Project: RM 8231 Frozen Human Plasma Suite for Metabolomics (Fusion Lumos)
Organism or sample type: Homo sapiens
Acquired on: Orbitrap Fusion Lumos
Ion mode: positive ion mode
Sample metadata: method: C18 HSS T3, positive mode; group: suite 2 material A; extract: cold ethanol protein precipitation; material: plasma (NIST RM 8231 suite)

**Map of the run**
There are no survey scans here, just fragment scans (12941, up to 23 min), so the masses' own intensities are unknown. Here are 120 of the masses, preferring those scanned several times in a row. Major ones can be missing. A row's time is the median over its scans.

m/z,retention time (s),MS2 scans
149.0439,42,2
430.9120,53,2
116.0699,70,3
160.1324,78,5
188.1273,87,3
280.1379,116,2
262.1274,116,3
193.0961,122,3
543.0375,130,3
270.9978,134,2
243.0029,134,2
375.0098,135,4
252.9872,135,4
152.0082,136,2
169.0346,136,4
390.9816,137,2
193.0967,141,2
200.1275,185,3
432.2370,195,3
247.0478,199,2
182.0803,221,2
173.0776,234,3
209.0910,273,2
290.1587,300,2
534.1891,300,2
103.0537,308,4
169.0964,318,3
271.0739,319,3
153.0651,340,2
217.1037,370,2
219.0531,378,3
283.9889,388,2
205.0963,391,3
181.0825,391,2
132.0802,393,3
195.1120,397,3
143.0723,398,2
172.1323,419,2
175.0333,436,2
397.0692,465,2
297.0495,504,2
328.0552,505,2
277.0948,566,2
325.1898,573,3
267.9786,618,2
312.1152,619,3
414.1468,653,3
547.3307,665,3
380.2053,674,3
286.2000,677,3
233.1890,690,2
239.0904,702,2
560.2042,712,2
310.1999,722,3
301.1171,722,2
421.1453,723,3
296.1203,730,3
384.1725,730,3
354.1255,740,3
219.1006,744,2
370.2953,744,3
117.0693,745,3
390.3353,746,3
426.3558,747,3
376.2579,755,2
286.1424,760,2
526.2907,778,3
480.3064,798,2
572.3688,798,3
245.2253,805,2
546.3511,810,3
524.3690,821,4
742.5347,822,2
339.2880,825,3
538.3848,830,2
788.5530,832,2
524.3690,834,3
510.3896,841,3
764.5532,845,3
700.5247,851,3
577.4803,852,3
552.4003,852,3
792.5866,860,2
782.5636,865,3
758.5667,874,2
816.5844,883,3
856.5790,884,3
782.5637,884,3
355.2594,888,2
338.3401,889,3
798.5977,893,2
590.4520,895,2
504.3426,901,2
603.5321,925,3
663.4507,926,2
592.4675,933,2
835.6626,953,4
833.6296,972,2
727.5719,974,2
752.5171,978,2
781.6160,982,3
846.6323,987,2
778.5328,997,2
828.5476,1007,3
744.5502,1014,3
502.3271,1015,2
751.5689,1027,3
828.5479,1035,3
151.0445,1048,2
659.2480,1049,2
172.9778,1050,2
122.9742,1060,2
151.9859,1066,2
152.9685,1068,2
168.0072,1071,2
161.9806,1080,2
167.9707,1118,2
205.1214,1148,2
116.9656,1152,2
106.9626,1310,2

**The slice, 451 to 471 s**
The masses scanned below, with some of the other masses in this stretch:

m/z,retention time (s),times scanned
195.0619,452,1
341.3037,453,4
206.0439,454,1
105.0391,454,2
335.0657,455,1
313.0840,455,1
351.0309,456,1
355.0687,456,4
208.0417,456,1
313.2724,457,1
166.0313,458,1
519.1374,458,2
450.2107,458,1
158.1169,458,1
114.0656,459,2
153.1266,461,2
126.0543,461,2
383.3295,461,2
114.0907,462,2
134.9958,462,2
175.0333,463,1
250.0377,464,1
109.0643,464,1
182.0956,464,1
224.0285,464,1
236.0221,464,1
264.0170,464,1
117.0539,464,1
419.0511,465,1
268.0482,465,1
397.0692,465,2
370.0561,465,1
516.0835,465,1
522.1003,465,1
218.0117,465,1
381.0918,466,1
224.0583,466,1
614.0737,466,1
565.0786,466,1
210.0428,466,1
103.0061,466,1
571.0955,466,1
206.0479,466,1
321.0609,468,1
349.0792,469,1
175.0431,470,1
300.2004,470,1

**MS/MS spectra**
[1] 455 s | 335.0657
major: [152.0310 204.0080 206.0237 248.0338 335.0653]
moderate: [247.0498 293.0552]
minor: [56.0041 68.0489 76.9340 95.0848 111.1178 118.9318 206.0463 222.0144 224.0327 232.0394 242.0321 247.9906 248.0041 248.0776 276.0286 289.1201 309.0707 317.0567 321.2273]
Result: Likely Acetaminophen mercapturate, CC(=O)Nc1ccc(O)c(SCC(NC(C)=O)C(=O)O)c1 (C13H16N2O5S, [M+Na]+). Likely class: Carboxylic acids and derivatives.
Candidates for C13H16N2O5S [M+Na]+, with the chance of each: Acetaminophen mercapturate, CC(=O)Nc1ccc(O)c(SCC(NC(C)=O)C(=O)O)c1 (0.73); none of these (0.27)
Peaks: 152.0310 C5H7NNaO3+; 204.0080 C8H7NNaO2S+; 206.0237 C8H9NNaO2S+; 247.0498 C10H12N2NaO2S+ (loss of C3H4O3); 248.0338 C10H11NNaO3S+ (loss of C3H5NO2); 293.0552 C11H14N2NaO4S+ (loss of C2H2O); 335.0653 C13H16N2NaO5S+ (precursor)

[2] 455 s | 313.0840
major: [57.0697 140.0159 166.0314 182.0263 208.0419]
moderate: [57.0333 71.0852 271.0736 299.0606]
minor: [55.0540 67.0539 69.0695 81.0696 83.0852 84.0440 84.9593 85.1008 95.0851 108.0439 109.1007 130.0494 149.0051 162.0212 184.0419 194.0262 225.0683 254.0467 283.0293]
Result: Comes out with scan 1, and the two masses fit one molecule, C13H16N2O5S, as [M+Na]+ there and [M+H]+ here. [M+H]+ of C13H16N2O5S; best candidate, uncertain: Acetaminophen mercapturate, CC(=O)Nc1ccc(O)c(SCC(NC(C)=O)C(=O)O)c1. Likely class: Carboxylic acids and derivatives.
Candidates for C13H16N2O5S [M+H]+, with the chance of each: Acetaminophen mercapturate, CC(=O)Nc1ccc(O)c(SCC(NC(C)=O)C(=O)O)c1 (0.69); none of these (0.31)
Peaks: 57.0333 C3H5O+; 57.0697 C4H9+; 69.0695 C5H9+; 71.0852 C5H11+; 81.0696 C6H9+; 83.0852 C6H11+; 85.1008 C6H13+; 95.0851 C7H11+; 108.0439 C6H6NO+; 109.1007 C8H13+; 130.0494 C5H8NO3+; 140.0159 C6H6NOS+; 149.0051 C8H5OS+; 162.0212 C5H8NO3S+; 166.0314 C8H8NOS+; 182.0263 C8H8NO2S+; 194.0262 C9H8NO2S+; 208.0419 C10H10NO2S+; 225.0683 C10H13N2O2S+ (loss of C3H4O3)

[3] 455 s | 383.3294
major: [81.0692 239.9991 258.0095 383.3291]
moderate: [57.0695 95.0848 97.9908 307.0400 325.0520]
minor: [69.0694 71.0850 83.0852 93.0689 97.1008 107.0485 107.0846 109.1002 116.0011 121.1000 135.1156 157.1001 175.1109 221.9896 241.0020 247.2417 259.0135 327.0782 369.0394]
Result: The ion is C27H43O+. A better scan would help confirm this. Some main peaks are unassigned, so the spectrum may be mixed.

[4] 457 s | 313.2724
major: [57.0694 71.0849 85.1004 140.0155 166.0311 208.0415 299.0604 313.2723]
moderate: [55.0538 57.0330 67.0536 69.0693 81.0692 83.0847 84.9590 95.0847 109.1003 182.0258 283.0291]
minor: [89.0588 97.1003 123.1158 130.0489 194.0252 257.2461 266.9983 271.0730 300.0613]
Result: Tentatively the lipid MG 16:0 (C19H38O4, [M+H-H2O]+).
Peaks: 55.0538 C4H7+; 57.0330 C3H5O+; 57.0694 C4H9+; 67.0536 C5H7+; 69.0693 C5H9+; 71.0849 C5H11+; 81.0692 C6H9+; 83.0847 C6H11+; 85.1004 C6H13+; 95.0847 C7H11+; 97.1003 C7H13+; 109.1003 C8H13+; 123.1158 C9H15+; 257.2461 C16H33O2+ (loss of C3H4O); 313.2723 C19H37O3+ (precursor)

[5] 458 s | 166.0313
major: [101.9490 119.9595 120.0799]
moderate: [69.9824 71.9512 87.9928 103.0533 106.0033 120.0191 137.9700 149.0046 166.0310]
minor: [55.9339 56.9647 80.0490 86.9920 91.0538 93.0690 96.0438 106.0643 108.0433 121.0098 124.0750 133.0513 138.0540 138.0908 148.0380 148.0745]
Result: The ion is C8H8NOS+. Possibly formed in the source. Some main peaks are unassigned, so the spectrum may be mixed.

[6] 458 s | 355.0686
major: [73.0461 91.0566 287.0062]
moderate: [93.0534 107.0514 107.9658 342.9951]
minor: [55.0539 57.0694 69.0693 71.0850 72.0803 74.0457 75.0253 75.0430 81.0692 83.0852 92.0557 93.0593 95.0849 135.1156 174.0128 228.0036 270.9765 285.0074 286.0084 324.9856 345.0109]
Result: Likely metal adduct ion. A better scan would help confirm this.

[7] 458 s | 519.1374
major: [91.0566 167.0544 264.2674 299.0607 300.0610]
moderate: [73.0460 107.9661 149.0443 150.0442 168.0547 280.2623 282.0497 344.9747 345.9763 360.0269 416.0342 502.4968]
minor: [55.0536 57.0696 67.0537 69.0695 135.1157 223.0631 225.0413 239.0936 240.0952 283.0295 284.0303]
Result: Likely siloxane background ion. A better scan would help confirm this.

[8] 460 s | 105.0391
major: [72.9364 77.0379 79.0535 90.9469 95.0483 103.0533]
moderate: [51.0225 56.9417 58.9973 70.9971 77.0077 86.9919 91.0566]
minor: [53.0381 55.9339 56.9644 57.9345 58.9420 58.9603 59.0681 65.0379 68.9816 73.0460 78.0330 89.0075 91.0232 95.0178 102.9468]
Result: Mass differences fit C2H4 to 77.0077, C2H6O to 58.9973. Formula: undetermined. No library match.

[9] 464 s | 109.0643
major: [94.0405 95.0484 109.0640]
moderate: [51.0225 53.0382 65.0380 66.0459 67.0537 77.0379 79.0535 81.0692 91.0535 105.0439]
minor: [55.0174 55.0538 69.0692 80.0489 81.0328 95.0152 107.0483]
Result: The ion is C7H9O+.
Peaks: 51.0225 C4H3+ (loss of C3H6O); 53.0382 C4H5+ (loss of C3H4O); 55.0538 C4H7+ (loss of C3H2O); 65.0380 C5H5+ (loss of C2H4O); 67.0537 C5H7+ (loss of C2H2O); 77.0379 C6H5+ (loss of CH4O); 79.0535 C6H7+ (loss of CH2O); 81.0328 C5H5O+ (loss of C2H4); 81.0692 C6H9+ (loss of CO); 91.0535 C7H7+ (loss of H2O); 94.0405 C6H6O+•; 95.0484 C6H7O+ (loss of CH2); 109.0640 C7H9O+ (precursor)

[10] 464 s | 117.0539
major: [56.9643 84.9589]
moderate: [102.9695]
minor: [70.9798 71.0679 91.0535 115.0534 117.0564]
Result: Ion formula probably C5H9O3+. The call may need more than this one scan. Some main peaks are unassigned, so the spectrum may be mixed.

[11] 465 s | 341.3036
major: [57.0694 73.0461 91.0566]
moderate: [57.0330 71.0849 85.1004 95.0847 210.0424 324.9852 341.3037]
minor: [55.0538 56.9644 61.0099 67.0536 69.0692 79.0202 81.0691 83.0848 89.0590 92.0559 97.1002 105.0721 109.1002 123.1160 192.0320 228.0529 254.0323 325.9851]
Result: The ion is C21H41O3+. Some main peaks are unassigned, so the spectrum may be mixed.

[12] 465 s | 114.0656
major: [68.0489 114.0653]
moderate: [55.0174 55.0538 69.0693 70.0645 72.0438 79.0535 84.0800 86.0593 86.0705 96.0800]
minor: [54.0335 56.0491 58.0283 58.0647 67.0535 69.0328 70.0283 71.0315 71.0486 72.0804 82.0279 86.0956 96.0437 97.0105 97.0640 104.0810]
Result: C4H8N3O+; most likely C4H7N3O as [M+H]+. No structure assigned.

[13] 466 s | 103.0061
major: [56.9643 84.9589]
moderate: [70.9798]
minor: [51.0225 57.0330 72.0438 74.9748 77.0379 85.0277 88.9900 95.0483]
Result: Likely inorganic or metal-containing ion.

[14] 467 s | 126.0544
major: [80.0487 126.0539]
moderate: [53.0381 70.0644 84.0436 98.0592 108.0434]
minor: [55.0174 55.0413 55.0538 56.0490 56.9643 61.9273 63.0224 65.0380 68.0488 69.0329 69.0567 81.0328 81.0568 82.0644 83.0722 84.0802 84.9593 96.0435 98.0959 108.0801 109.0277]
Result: C6H8NO2+; most likely C6H7NO2 as [M+H]+. No structure assigned.
Candidates for C6H7NO2 [M+H]+, with the chance of each: 4-Aminocatechol, Nc1ccc(O)c(O)c1 (0.12); 4-iminocyclohexa-1,5-diene-1,3-diol, N=C1C=CC(O)=CC1O (0.04); 3-aminobenzene-1,2-diol, Nc1cccc(O)c1O (0.03); none of these (0.81)
Peaks: 53.0381 C4H5+ (loss of C2H3NO2); 55.0538 C4H7+ (loss of C2HNO2); 56.0490 C3H6N+ (loss of C3H2O2); 70.0644 C4H8N+ (loss of C2O2); 80.0487 C5H6N+ (loss of CH2O2); 81.0328 C5H5O+ (loss of CH3NO); 82.0644 C5H8N+ (loss of CO2); 84.0436 C4H6NO+ (loss of C2H2O); 98.0592 C5H8NO+ (loss of CO); 108.0434 C6H6NO+ (loss of H2O); 126.0539 C6H8NO2+ (precursor)

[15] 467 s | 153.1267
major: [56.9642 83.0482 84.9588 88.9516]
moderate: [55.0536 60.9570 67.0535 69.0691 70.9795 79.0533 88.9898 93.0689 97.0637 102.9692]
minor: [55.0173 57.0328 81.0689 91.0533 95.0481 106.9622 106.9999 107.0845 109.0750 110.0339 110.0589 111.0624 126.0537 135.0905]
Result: C10H17O+; most likely C10H16O as [M+H]+. No structure assigned. Some main peaks are unassigned, so the spectrum may be mixed.

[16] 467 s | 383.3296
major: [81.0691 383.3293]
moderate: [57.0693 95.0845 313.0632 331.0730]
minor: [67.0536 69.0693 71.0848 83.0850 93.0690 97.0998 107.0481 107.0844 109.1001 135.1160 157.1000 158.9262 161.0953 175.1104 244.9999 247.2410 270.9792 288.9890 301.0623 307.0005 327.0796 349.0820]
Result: [M+H]+ of C27H42O; a weak lead is 3,5-cholestadien-7-one, CC(C)CCCC(C)C1CCC2C3C(=O)C=C4C=CCCC4(C)C3CCC12C or something close to it. Likely class: Steroids and steroid derivatives.
Candidates for C27H42O [M+H]+, with the chance of each: 3,5-cholestadien-7-one, CC(C)CCCC(C)C1CCC2C3C(=O)C=C4C=CCCC4(C)C3CCC12C (0.41); CC(C)CCCC(C)C1CCC2C3=CC=C4CC(=O)CCC4(C)C3CCC21C (0.20); CC(C)CCCC(C)C1CCC2C3=CC(=O)C4CC=CCC4(C)C3CCC21C (0.06); none of these (0.33)
Peaks: 57.0693 C4H9+; 67.0536 C5H7+; 69.0693 C5H9+; 71.0848 C5H11+; 81.0691 C6H9+; 83.0850 C6H11+; 93.0690 C7H9+; 95.0845 C7H11+; 97.0998 C7H13+; 107.0481 C7H7O+; 107.0844 C8H11+; 109.1001 C8H13+; 135.1160 C10H15+; 157.1000 C12H13+; 161.0953 C11H13O+; 175.1104 C12H15O+; 247.2410 C18H31+; 383.3293 C27H43O+ (precursor)

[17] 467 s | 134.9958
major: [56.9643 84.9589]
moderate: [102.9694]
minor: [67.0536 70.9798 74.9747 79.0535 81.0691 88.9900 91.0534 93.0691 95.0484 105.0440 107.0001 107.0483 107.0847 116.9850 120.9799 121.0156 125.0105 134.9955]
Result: Reads as calcium adduct ion (CaC2H7O4+).

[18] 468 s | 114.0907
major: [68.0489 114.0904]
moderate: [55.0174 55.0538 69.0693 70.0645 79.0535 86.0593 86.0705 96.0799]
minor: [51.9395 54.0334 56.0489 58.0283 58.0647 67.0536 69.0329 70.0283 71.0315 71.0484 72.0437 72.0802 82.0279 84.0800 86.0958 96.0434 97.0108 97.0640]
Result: The ion is C6H12NO+.
Peaks: 54.0334 C3H4N+ (loss of C3H8O); 55.0174 C3H3O+ (loss of C3H9N); 55.0538 C4H7+ (loss of C2H5NO); 56.0489 C3H6N+ (loss of C3H6O); 58.0283 C2H4NO+ (loss of C4H8); 58.0647 C3H8N+ (loss of C3H4O); 67.0536 C5H7+ (loss of CH5NO); 68.0489 C4H6N+ (loss of C2H6O); 69.0329 C4H5O+ (loss of C2H7N); 69.0693 C5H9+ (loss of CH3NO); 70.0645 C4H8N+ (loss of C2H4O); 71.0484 C4H7O+ (loss of C2H5N); 72.0437 C3H6NO+ (loss of C3H6); 72.0802 C4H10N+ (loss of C2H2O); 79.0535 C6H7+ (loss of H2O + NH3); 84.0800 C5H10N+ (loss of CH2O); 86.0593 C4H8NO+ (loss of C2H4); 86.0958 C5H12N+ (loss of CO); 96.0799 C6H10N+ (loss of H2O); 114.0904 C6H12NO+ (precursor)

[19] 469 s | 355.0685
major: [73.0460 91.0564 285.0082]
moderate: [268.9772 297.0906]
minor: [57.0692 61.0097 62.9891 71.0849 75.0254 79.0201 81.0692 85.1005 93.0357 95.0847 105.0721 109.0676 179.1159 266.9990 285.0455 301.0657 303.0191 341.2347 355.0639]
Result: Likely siloxane background ion.

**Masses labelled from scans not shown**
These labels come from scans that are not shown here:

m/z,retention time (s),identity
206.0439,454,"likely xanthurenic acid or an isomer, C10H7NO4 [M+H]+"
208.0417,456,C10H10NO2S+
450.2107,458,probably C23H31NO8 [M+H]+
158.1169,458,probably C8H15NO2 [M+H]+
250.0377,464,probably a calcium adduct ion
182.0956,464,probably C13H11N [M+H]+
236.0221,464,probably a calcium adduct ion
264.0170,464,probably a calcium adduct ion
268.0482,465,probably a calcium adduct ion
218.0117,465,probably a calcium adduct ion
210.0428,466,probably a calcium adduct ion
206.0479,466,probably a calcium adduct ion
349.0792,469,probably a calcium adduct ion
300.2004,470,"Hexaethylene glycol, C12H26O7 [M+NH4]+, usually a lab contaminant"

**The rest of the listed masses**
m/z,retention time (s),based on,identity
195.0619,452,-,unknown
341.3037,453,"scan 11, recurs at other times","probably C21H41O3+ (the spectrum may be mixed) (perhaps background, or a peak's tail)"
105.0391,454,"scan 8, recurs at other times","unknown (perhaps background, or a peak's tail)"
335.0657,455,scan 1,"likely Acetaminophen mercapturate, C13H16N2O5S [M+Na]+"
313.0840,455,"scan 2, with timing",probably [M+H]+ of the molecule that gives 335.0657 (likely Acetaminophen mercapturate)
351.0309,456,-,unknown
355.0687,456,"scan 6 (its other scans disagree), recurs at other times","probably a metal adduct ion (perhaps background, or a peak's tail)"
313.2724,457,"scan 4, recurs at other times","tentatively MG 16:0, C19H38O4 [M+H-H2O]+ (perhaps background, or a peak's tail)"
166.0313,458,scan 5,probably C8H8NOS+ (the spectrum may be mixed)
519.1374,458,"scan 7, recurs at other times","probably a siloxane background ion (perhaps background, or a peak's tail)"
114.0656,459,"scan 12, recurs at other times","probably C4H7N3O [M+H]+ (perhaps background, or a peak's tail)"
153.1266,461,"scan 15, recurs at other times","probably C10H16O [M+H]+ (the spectrum may be mixed) (perhaps background, or a peak's tail)"
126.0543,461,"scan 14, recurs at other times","probably C6H7NO2 [M+H]+ (perhaps background, or a peak's tail)"
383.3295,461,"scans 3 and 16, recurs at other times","tentatively 3,5-cholestadien-7-one or an isomer, C27H42O [M+H]+ (perhaps background, or a peak's tail)"
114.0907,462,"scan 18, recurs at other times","C6H12NO+ (perhaps background, or a peak's tail)"
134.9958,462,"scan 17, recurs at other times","probably a calcium adduct ion (perhaps background, or a peak's tail)"
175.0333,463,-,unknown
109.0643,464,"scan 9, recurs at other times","C7H9O+ (perhaps background, or a peak's tail)"
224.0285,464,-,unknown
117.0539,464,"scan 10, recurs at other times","tentatively C5H9O3+ (the spectrum may be mixed) (perhaps background, or a peak's tail)"
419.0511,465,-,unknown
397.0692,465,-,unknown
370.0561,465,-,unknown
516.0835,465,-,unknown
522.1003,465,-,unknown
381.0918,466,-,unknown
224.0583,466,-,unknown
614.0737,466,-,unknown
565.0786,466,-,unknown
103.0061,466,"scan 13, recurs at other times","probably an inorganic or metal-containing ion (perhaps background, or a peak's tail)"
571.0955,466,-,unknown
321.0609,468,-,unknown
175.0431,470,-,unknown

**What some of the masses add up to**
- At 455 s, 2 masses probably come from one molecule, likely Acetaminophen mercapturate (C13H16N2O5S): 335.0657 [M+Na]+ and 313.0840 [M+H]+.